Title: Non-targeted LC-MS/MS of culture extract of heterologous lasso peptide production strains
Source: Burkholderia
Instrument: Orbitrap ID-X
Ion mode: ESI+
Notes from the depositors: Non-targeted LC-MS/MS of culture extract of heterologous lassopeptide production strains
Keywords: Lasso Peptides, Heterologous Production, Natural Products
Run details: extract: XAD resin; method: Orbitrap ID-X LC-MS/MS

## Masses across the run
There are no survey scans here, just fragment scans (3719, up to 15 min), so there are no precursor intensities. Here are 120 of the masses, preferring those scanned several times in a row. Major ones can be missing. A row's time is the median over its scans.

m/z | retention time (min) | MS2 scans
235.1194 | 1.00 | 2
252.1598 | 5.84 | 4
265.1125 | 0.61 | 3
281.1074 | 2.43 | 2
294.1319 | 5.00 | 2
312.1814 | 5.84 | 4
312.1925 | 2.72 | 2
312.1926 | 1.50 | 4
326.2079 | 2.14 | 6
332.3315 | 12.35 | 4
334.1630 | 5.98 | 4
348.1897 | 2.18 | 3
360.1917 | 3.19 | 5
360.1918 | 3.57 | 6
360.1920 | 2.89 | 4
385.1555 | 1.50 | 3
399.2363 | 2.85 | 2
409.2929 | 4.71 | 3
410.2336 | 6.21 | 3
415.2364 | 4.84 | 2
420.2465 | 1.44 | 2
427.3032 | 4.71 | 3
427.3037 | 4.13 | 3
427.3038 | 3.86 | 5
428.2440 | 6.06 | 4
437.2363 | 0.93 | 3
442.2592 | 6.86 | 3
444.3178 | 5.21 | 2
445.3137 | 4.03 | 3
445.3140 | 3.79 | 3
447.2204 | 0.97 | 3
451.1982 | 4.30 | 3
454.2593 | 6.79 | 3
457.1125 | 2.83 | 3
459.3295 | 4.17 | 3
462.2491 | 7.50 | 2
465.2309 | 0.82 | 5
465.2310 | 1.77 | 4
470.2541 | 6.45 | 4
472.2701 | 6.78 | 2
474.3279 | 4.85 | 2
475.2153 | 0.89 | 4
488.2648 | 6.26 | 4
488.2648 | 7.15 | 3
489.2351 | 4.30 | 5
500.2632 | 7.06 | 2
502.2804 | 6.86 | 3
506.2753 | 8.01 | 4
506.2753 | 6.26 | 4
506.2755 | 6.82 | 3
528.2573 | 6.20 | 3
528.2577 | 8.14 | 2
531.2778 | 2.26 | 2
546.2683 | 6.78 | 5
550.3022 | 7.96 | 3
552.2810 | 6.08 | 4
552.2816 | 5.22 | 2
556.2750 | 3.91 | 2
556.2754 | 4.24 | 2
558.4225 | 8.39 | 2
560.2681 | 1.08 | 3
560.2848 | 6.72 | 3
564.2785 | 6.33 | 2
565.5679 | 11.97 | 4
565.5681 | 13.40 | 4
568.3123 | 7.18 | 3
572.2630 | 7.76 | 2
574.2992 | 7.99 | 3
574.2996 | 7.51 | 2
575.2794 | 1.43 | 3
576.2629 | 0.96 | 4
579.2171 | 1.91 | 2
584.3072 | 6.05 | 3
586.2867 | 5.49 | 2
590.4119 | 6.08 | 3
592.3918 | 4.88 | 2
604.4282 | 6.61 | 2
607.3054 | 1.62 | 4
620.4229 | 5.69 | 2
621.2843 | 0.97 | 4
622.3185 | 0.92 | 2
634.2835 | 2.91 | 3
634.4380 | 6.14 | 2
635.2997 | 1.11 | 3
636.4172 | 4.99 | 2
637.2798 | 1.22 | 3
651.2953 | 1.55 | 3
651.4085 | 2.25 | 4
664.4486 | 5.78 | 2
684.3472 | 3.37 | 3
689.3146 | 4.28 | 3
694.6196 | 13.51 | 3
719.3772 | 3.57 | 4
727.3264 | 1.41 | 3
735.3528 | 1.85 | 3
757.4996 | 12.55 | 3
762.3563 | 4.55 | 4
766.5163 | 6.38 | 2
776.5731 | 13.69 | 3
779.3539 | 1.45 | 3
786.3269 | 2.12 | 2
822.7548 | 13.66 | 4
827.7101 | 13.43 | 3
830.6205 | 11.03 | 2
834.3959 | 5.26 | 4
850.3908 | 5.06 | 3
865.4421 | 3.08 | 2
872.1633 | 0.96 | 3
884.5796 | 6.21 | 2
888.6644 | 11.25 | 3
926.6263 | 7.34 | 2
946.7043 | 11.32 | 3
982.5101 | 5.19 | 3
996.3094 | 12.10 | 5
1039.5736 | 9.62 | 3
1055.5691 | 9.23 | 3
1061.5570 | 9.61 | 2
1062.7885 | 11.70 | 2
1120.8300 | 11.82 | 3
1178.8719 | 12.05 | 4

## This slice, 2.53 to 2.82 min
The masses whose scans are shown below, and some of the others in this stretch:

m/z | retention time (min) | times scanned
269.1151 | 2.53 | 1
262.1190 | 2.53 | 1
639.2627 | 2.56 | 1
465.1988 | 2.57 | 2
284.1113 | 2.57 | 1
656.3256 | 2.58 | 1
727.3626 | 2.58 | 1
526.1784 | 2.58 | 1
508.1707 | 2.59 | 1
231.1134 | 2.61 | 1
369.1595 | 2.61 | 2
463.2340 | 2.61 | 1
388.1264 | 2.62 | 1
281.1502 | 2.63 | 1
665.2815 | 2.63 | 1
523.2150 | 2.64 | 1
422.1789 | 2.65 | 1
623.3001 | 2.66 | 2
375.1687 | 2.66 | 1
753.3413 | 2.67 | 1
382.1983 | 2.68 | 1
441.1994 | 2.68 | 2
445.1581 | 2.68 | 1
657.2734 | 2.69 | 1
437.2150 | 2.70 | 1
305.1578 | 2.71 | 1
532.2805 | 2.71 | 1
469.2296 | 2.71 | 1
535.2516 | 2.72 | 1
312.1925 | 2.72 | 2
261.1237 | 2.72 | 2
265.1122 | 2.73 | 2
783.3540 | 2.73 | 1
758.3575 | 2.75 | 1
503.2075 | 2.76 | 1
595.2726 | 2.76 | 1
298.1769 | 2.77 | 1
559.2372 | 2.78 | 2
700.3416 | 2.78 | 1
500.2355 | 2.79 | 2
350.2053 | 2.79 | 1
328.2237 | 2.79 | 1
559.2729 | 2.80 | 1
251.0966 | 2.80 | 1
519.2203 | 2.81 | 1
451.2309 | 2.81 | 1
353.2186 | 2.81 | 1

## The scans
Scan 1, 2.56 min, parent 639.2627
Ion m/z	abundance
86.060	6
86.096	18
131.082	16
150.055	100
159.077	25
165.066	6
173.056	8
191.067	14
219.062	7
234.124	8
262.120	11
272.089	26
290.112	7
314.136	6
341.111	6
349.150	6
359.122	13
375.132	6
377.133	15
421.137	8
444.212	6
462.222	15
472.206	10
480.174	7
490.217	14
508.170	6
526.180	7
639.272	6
Best ion formula, uncertain: C27H39N6O12+. This ion alone may not settle the call.
Fragment ions: m/z 444.212 C23H30N3O6+ | m/z 314.136 C13H20N3O6+ | m/z 262.120 C13H16N3O3+ | m/z 234.124 C12H16N3O2+ | m/z 191.067 C6H11N2O5+ | m/z 173.056 C6H9N2O4+ | m/z 165.066 C8H9N2O2+ | m/z 159.077 C6H11N2O3+ | m/z 150.055 C8H8NO2+ | m/z 131.082 C5H11N2O2+ | m/z 86.096 C5H12N+ | m/z 86.060 C4H8NO+

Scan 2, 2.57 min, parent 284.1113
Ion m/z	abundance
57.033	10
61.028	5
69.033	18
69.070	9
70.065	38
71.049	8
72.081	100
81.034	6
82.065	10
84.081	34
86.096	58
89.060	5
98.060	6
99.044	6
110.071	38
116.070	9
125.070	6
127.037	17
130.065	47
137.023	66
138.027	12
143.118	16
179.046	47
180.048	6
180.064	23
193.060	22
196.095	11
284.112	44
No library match. Formula: undetermined. By mass alone: 130.065 C9H8N+, 116.070 C5H10NO2+, 110.071 C5H8N3+, 99.044 C5H7O2+, 89.060 C4H9O2+, 86.096 C5H12N+, 84.081 C5H10N+, 82.065 C5H8N+, 81.034 C5H5O+, 72.081 C4H10N+, 71.049 C4H7O+, 70.065 C4H8N+, 69.070 C5H9+, 69.033 C4H5O+, 61.028 C2H5O2+, 57.033 C3H5O+.

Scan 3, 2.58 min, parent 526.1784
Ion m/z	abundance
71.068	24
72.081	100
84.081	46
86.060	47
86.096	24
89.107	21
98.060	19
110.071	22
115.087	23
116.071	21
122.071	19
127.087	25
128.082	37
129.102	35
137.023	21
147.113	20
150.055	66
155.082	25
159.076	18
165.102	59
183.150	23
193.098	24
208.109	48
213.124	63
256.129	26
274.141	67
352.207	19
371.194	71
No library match. Formula candidates: C21H28N5O11+ 0.10. By mass alone: 165.102 C9H13N2O+, 159.076 C6H11N2O3+, 155.082 C7H11N2O2+, 147.113 C6H15N2O2+, 129.102 C6H13N2O+, 128.082 C5H10N3O+, 127.087 C6H11N2O+, 122.071 C6H8N3+, 116.071 C5H10NO2+, 115.087 C5H11N2O+, 110.071 C5H8N3+, 98.060 C5H8NO+, 89.107 C4H13N2+, 86.096 C5H12N+, 86.060 C4H8NO+, 84.081 C5H10N+, 72.081 C4H10N+.

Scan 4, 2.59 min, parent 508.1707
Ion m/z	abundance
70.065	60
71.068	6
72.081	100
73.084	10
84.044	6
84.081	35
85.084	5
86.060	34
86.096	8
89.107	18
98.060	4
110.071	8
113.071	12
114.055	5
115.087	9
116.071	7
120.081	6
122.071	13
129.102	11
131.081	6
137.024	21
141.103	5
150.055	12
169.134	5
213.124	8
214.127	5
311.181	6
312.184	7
Best ion formula, uncertain: C22H30N5O5S2+.
Fragment ions: m/z 214.127 C11H20NOS+ | m/z 213.124 C10H17N2O3+ | m/z 169.134 C9H17N2O+ | m/z 150.055 C8H8NO2+ | m/z 141.103 C7H13N2O+ | m/z 137.024 C7H5O3+ | m/z 131.081 C5H11N2O2+ | m/z 129.102 C6H13N2O+ | m/z 122.071 C6H8N3+ | m/z 120.081 C8H10N+ | m/z 116.071 C5H10NO2+ | m/z 115.087 C5H11N2O+ | m/z 114.055 C5H8NO2+ | m/z 113.071 C5H9N2O+ | m/z 110.071 C5H8N3+ | m/z 98.060 C5H8NO+ | m/z 89.107 C4H13N2+ | m/z 86.096 C5H12N+ | m/z 86.060 C4H8NO+ | m/z 84.081 C5H10N+ | m/z 84.044 C4H6NO+ | m/z 72.081 C4H10N+ | m/z 70.065 C4H8N+

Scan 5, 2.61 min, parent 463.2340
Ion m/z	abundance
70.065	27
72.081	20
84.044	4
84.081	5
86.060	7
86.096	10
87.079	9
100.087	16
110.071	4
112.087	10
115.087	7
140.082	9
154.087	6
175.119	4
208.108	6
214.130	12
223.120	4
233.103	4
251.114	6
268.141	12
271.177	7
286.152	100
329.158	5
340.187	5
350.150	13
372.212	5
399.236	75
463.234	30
Best ion formula, uncertain: C18H35N6O6S+.
Fragment ions: m/z 463.234 C18H35N6O6S+ precursor | m/z 399.236 C17H31N6O5+ (CH4OS lost) | m/z 372.212 C17H30N3O6+ (CH5N3S lost) | m/z 350.150 C12H24N5O5S+ | m/z 340.187 C16H26N3O5+ | m/z 286.152 C11H20N5O4+ | m/z 271.177 C12H23N4O3+ | m/z 268.141 C11H18N5O3+ | m/z 251.114 C11H15N4O3+ | m/z 233.103 C11H13N4O2+ | m/z 223.120 C10H15N4O2+ | m/z 214.130 C8H16N5O2+ | m/z 208.108 C10H14N3O2+ | m/z 154.087 C8H12NO2+ | m/z 140.082 C6H10N3O+ | m/z 115.087 C5H11N2O+ | m/z 112.087 C5H10N3+ | m/z 110.071 C5H8N3+ | m/z 100.087 C4H10N3+ | m/z 86.096 C5H12N+ | m/z 86.060 C4H8NO+ | m/z 84.081 C5H10N+ | m/z 72.081 C4H10N+ | m/z 70.065 C4H8N+

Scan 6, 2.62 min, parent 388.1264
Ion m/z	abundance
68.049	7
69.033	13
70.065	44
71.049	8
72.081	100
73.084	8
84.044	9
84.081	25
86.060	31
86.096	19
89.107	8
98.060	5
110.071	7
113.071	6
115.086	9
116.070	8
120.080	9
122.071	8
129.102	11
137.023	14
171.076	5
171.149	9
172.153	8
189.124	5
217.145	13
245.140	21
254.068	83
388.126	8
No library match. Formula: undetermined. By mass alone: 171.149 C9H19N2O+, 171.076 C7H11N2O3+, 129.102 C6H13N2O+, 122.071 C6H8N3+, 120.080 C8H10N+, 116.070 C5H10NO2+, 115.086 C5H11N2O+, 113.071 C5H9N2O+, 110.071 C5H8N3+, 98.060 C5H8NO+, 89.107 C4H13N2+, 86.096 C5H12N+, 86.060 C4H8NO+, 84.081 C5H10N+, 84.044 C4H6NO+, 72.081 C4H10N+, 70.065 C4H8N+, 69.033 C4H5O+, 68.049 C4H6N+.

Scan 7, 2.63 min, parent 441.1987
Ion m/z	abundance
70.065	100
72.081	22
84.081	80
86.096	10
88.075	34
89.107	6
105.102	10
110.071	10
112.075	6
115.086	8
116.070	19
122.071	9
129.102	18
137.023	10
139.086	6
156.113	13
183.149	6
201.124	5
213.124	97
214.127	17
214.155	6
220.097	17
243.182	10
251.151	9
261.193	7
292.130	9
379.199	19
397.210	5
Best ion formula, uncertain: C19H29N4O8+.
Fragment ions: m/z 397.210 C18H29N4O6+ (CO2 lost) | m/z 379.199 C18H27N4O5+ (CH2O3 lost) | m/z 292.130 C14H18N3O4+ | m/z 261.193 C11H25N4O3+ | m/z 251.151 C12H19N4O2+ | m/z 243.182 C11H23N4O2+ | m/z 220.097 C12H14NO3+ | m/z 214.155 C10H20N3O2+ | m/z 213.124 C10H17N2O3+ | m/z 201.124 C9H17N2O3+ | m/z 183.149 C10H19N2O+ | m/z 156.113 C7H14N3O+ | m/z 139.086 C7H11N2O+ | m/z 137.023 C7H5O3+ | m/z 129.102 C6H13N2O+ | m/z 122.071 C6H8N3+ | m/z 116.070 C5H10NO2+ | m/z 115.086 C5H11N2O+ | m/z 112.075 C6H10NO+ | m/z 110.071 C5H8N3+ | m/z 105.102 C4H13N2O+ | m/z 89.107 C4H13N2+ | m/z 88.075 C4H10NO+ | m/z 86.096 C5H12N+ | m/z 84.081 C5H10N+ | m/z 72.081 C4H10N+ | m/z 70.065 C4H8N+

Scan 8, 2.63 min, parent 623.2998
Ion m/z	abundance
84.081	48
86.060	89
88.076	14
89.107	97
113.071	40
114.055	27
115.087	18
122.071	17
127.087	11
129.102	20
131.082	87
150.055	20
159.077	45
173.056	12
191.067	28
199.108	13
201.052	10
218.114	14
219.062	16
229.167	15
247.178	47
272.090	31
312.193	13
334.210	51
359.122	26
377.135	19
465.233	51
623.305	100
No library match. Formula: undetermined. By mass alone: 159.077 C6H11N2O3+, 131.082 C5H11N2O2+, 129.102 C6H13N2O+, 127.087 C6H11N2O+, 122.071 C6H8N3+, 115.087 C5H11N2O+, 114.055 C5H8NO2+, 113.071 C5H9N2O+, 89.107 C4H13N2+, 88.076 C4H10NO+, 86.060 C4H8NO+, 84.081 C5H10N+.

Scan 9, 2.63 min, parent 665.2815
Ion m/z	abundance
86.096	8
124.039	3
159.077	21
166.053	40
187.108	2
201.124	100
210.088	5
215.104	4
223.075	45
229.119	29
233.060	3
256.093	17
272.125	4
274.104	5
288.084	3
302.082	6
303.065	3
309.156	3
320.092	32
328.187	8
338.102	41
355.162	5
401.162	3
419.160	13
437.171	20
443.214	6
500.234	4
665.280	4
Ion C26H45N6O12S+, likely [M+H]+ of C26H44N6O12S; structure open. A better scan would help confirm this.
Fragment ions: m/z 665.280 C26H45N6O12S+ precursor | m/z 328.187 C15H26N3O5+ | m/z 274.104 C10H16N3O6+ | m/z 256.093 C10H14N3O5+ | m/z 229.119 C10H17N2O4+ | m/z 210.088 C9H12N3O3+ | m/z 201.124 C9H17N2O3+ | m/z 166.053 C5H12NO3S+ | m/z 159.077 C6H11N2O3+ | m/z 86.096 C5H12N+

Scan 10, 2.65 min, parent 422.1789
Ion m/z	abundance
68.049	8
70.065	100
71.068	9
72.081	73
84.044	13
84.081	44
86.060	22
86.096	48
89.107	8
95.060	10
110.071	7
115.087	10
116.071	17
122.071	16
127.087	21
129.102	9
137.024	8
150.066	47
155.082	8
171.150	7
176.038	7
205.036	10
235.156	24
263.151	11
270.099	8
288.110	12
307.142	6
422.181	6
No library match. Formula candidates: C17H24N7O6+ 0.08. By mass alone: 171.150 C9H19N2O+, 155.082 C7H11N2O2+, 129.102 C6H13N2O+, 127.087 C6H11N2O+, 122.071 C6H8N3+, 116.071 C5H10NO2+, 115.087 C5H11N2O+, 110.071 C5H8N3+, 95.060 C5H7N2+, 89.107 C4H13N2+, 86.096 C5H12N+, 86.060 C4H8NO+, 84.081 C5H10N+, 84.044 C4H6NO+, 72.081 C4H10N+, 70.065 C4H8N+, 68.049 C4H6N+.

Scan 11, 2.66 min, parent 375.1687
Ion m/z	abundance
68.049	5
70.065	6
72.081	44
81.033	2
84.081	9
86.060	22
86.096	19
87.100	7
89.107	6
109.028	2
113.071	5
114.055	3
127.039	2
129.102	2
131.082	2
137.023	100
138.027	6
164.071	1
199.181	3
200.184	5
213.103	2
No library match. Formula candidates: C16H28N2O6P+ 0.36. By mass alone: 89.107 C4H13N2+, 86.096 C5H12N+, 86.060 C4H8NO+, 84.081 C5H10N+, 72.081 C4H10N+, 70.065 C4H8N+.

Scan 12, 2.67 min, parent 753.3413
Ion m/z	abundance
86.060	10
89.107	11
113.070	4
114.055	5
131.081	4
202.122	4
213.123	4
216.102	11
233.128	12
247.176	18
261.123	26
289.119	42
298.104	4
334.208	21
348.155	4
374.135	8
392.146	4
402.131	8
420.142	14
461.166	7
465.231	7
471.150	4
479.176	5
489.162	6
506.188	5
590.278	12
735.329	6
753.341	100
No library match. Formula candidates: C44H45N6O6+ 0.15. Mass differences fit H2O to 735.329. By mass alone: 131.081 C5H11N2O2+, 114.055 C5H8NO2+, 113.070 C5H9N2O+, 89.107 C4H13N2+, 86.060 C4H8NO+.

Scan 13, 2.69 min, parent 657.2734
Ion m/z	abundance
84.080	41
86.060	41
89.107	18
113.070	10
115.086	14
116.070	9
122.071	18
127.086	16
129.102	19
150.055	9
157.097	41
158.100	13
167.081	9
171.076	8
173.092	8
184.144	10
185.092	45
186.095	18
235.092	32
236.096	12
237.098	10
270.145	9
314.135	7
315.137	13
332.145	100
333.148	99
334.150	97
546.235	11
Ion C27H41N6O13+, likely [M+H]+ of C27H40N6O13; structure open. A better scan would help confirm this.
Ranked candidates for C27H40N6O13 [M+H]+: 18% CC(C)C(NC(=O)C(CC(=O)O)NC(=O)C1CCC(=O)N1)C(=O)N1CCCC1C(=O)NC(CO)C(=O)NC(CCC(=O)O)C(=O)O (in silico) | 82% not listed
Fragment ions: m/z 546.235 C26H34N4O9+• | m/z 333.148 C22H21O3+ | m/z 332.145 C13H22N3O7+ | m/z 314.135 C13H20N3O6+ | m/z 270.145 C12H20N3O4+ | m/z 235.092 C8H15N2O6+ | m/z 185.092 C8H13N2O3+ | m/z 184.144 C9H18N3O+ | m/z 173.092 C7H13N2O3+ | m/z 171.076 C7H11N2O3+ | m/z 167.081 C8H11N2O2+ | m/z 157.097 C7H13N2O2+ | m/z 150.055 C8H8NO2+ | m/z 129.102 C6H13N2O+ | m/z 127.086 C6H11N2O+ | m/z 122.071 C6H8N3+ | m/z 116.070 C5H10NO2+ | m/z 115.086 C5H11N2O+ | m/z 113.070 C5H9N2O+ | m/z 89.107 C4H13N2+ | m/z 86.060 C4H8NO+ | m/z 84.080 C5H10N+

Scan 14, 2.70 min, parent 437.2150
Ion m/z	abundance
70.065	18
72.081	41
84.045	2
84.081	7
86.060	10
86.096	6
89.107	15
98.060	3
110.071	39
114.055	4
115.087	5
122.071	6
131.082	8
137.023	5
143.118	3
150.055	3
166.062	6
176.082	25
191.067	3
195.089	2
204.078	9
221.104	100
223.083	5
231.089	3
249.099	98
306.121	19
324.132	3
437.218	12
Ion C19H29N6O6+, likely [M+H]+ of C19H28N6O6; structure open.
Fragment ions: m/z 437.218 C19H29N6O6+ precursor | m/z 223.083 C9H11N4O3+ | m/z 221.104 C10H13N4O2+ | m/z 204.078 C10H10N3O2+ | m/z 176.082 C9H10N3O+ | m/z 166.062 C7H8N3O2+ | m/z 137.023 C7H5O3+ | m/z 131.082 C5H11N2O2+ | m/z 122.071 C6H8N3+ | m/z 115.087 C5H11N2O+ | m/z 110.071 C5H8N3+ | m/z 89.107 C4H13N2+ | m/z 86.096 C5H12N+ | m/z 86.060 C4H8NO+ | m/z 84.081 C5H10N+ | m/z 72.081 C4H10N+ | m/z 70.065 C4H8N+

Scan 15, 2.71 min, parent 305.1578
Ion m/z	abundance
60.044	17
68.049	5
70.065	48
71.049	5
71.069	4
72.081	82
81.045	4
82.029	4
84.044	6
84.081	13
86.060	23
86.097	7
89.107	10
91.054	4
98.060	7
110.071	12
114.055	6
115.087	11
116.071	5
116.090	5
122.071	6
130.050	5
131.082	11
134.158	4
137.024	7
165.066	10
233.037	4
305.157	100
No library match. Formula candidates: C10H21N6O5+ 0.14. By mass alone: 131.082 C5H11N2O2+, 130.050 C5H8NO3+, 122.071 C6H8N3+, 116.071 C5H10NO2+, 115.087 C5H11N2O+, 114.055 C5H8NO2+, 110.071 C5H8N3+, 98.060 C5H8NO+, 91.054 C7H7+, 89.107 C4H13N2+, 86.097 C5H12N+, 86.060 C4H8NO+, 84.081 C5H10N+, 84.044 C4H6NO+, 72.081 C4H10N+, 71.049 C4H7O+, 70.065 C4H8N+, 68.049 C4H6N+, 60.044 C2H6NO+.

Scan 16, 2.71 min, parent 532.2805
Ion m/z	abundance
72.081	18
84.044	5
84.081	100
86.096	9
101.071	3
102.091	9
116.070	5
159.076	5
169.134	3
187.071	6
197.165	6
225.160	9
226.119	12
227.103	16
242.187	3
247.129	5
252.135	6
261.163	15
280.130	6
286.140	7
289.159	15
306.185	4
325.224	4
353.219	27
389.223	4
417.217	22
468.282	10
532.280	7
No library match. Formula: undetermined. By mass alone: 159.076 C6H11N2O3+, 116.070 C5H10NO2+, 86.096 C5H12N+, 84.081 C5H10N+, 84.044 C4H6NO+, 72.081 C4H10N+.

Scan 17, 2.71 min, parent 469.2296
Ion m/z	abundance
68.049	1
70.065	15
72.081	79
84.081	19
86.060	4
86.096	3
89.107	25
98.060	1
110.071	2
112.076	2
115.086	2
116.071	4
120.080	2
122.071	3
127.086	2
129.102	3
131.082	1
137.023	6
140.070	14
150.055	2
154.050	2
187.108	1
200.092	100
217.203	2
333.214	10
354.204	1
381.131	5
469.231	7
Best ion formula, uncertain: C21H33N4O8+. The call may need more than this one scan.
Fragment ions: m/z 469.231 C21H33N4O8+ precursor | m/z 381.131 C17H21N2O8+ (C4H12N2 lost) | m/z 333.214 C14H29N4O5+ | m/z 200.092 C9H14NO4+ | m/z 140.070 C7H10NO2+ | m/z 137.023 C7H5O3+ | m/z 89.107 C4H13N2+ | m/z 86.060 C4H8NO+ | m/z 84.081 C5H10N+ | m/z 72.081 C4H10N+ | m/z 70.065 C4H8N+

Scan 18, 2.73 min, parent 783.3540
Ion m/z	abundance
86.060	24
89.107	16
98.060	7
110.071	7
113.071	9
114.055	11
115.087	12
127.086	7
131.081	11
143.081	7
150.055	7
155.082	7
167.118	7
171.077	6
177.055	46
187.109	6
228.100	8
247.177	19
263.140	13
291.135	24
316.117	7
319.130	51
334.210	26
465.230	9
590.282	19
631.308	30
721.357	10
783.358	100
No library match. Formula: undetermined. By mass alone: 171.077 C7H11N2O3+, 155.082 C7H11N2O2+, 143.081 C6H11N2O2+, 131.081 C5H11N2O2+, 115.087 C5H11N2O+, 114.055 C5H8NO2+, 113.071 C5H9N2O+, 110.071 C5H8N3+, 98.060 C5H8NO+, 89.107 C4H13N2+, 86.060 C4H8NO+.

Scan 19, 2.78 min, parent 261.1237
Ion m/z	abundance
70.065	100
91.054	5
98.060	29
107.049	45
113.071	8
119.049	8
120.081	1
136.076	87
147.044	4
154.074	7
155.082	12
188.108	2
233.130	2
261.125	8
[M+H]+, C14H16N2O3, O=C1C(Cc2ccc(O)cc2)N=C(O)C2CCCN12, cyclo(tyrosyl-prolyl) [level 2].
Fragment ions: m/z 261.125 C14H17N2O3+ precursor | m/z 188.108 C12H14NO+ (C2H3NO2 lost) | m/z 155.082 C7H11N2O2+ (*C1N=C(O)C2CCCN2C1=O) | m/z 147.044 C9H7O2+ | m/z 136.076 C8H10NO+ tyrosine immonium | m/z 119.049 C8H7O+ | m/z 113.071 C5H9N2O+ | m/z 107.049 C7H7O+ hydroxybenzyl | m/z 98.060 C5H8NO+ | m/z 70.065 C4H8N+ pyrrolinium (proline/pyrrolidine immonium)

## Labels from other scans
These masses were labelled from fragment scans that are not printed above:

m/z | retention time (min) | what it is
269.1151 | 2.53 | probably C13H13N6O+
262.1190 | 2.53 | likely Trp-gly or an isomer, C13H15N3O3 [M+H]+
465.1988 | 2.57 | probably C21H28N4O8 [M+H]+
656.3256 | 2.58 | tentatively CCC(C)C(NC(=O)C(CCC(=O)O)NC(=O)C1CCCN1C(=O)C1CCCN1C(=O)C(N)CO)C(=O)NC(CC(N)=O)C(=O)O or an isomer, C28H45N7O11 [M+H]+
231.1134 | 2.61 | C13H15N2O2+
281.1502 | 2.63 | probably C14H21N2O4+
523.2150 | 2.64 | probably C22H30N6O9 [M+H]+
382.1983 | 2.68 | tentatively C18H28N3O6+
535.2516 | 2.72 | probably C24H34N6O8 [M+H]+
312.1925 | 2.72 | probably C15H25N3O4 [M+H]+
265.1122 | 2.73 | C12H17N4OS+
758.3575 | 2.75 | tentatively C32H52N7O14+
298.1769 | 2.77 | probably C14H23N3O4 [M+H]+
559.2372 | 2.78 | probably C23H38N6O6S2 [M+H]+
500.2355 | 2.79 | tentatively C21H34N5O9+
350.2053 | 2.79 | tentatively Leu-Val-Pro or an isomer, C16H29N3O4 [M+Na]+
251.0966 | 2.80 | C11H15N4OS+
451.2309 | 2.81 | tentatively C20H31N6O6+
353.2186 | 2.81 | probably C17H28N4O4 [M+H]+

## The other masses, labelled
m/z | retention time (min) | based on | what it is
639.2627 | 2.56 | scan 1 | tentatively C27H39N6O12+
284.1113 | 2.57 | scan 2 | no label
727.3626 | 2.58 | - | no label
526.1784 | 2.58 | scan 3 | no label
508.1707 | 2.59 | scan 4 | tentatively C22H30N5O5S2+
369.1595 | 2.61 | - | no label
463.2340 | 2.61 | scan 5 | tentatively C18H35N6O6S+
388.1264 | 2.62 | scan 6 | no label
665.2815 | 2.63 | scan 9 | probably C26H44N6O12S [M+H]+
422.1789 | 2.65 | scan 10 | no label
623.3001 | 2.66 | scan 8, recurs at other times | no label (perhaps background, or a peak's tail)
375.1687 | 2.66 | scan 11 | no label
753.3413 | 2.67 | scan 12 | no label
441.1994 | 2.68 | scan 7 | tentatively C19H29N4O8+
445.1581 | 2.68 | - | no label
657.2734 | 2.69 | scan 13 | probably C27H40N6O13 [M+H]+
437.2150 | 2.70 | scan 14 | probably C19H28N6O6 [M+H]+
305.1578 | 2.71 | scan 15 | no label
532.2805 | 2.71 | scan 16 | no label
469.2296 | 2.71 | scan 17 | tentatively C21H33N4O8+
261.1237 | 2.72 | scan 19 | putatively cyclo(tyrosyl-prolyl), C14H16N2O3 [M+H]+
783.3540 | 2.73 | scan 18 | no label
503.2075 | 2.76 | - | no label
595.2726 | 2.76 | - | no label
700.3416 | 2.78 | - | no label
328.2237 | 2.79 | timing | probably [M+H]+ of the molecule that gives 350.2053 (tentatively Leu-Val-Pro or an isomer)
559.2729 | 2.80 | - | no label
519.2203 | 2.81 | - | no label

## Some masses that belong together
- At 2.79 min, 2 masses probably come from one molecule, tentatively Leu-Val-Pro or an isomer (C16H29N3O4): 350.2053 [M+Na]+ and 328.2237 [M+H]+.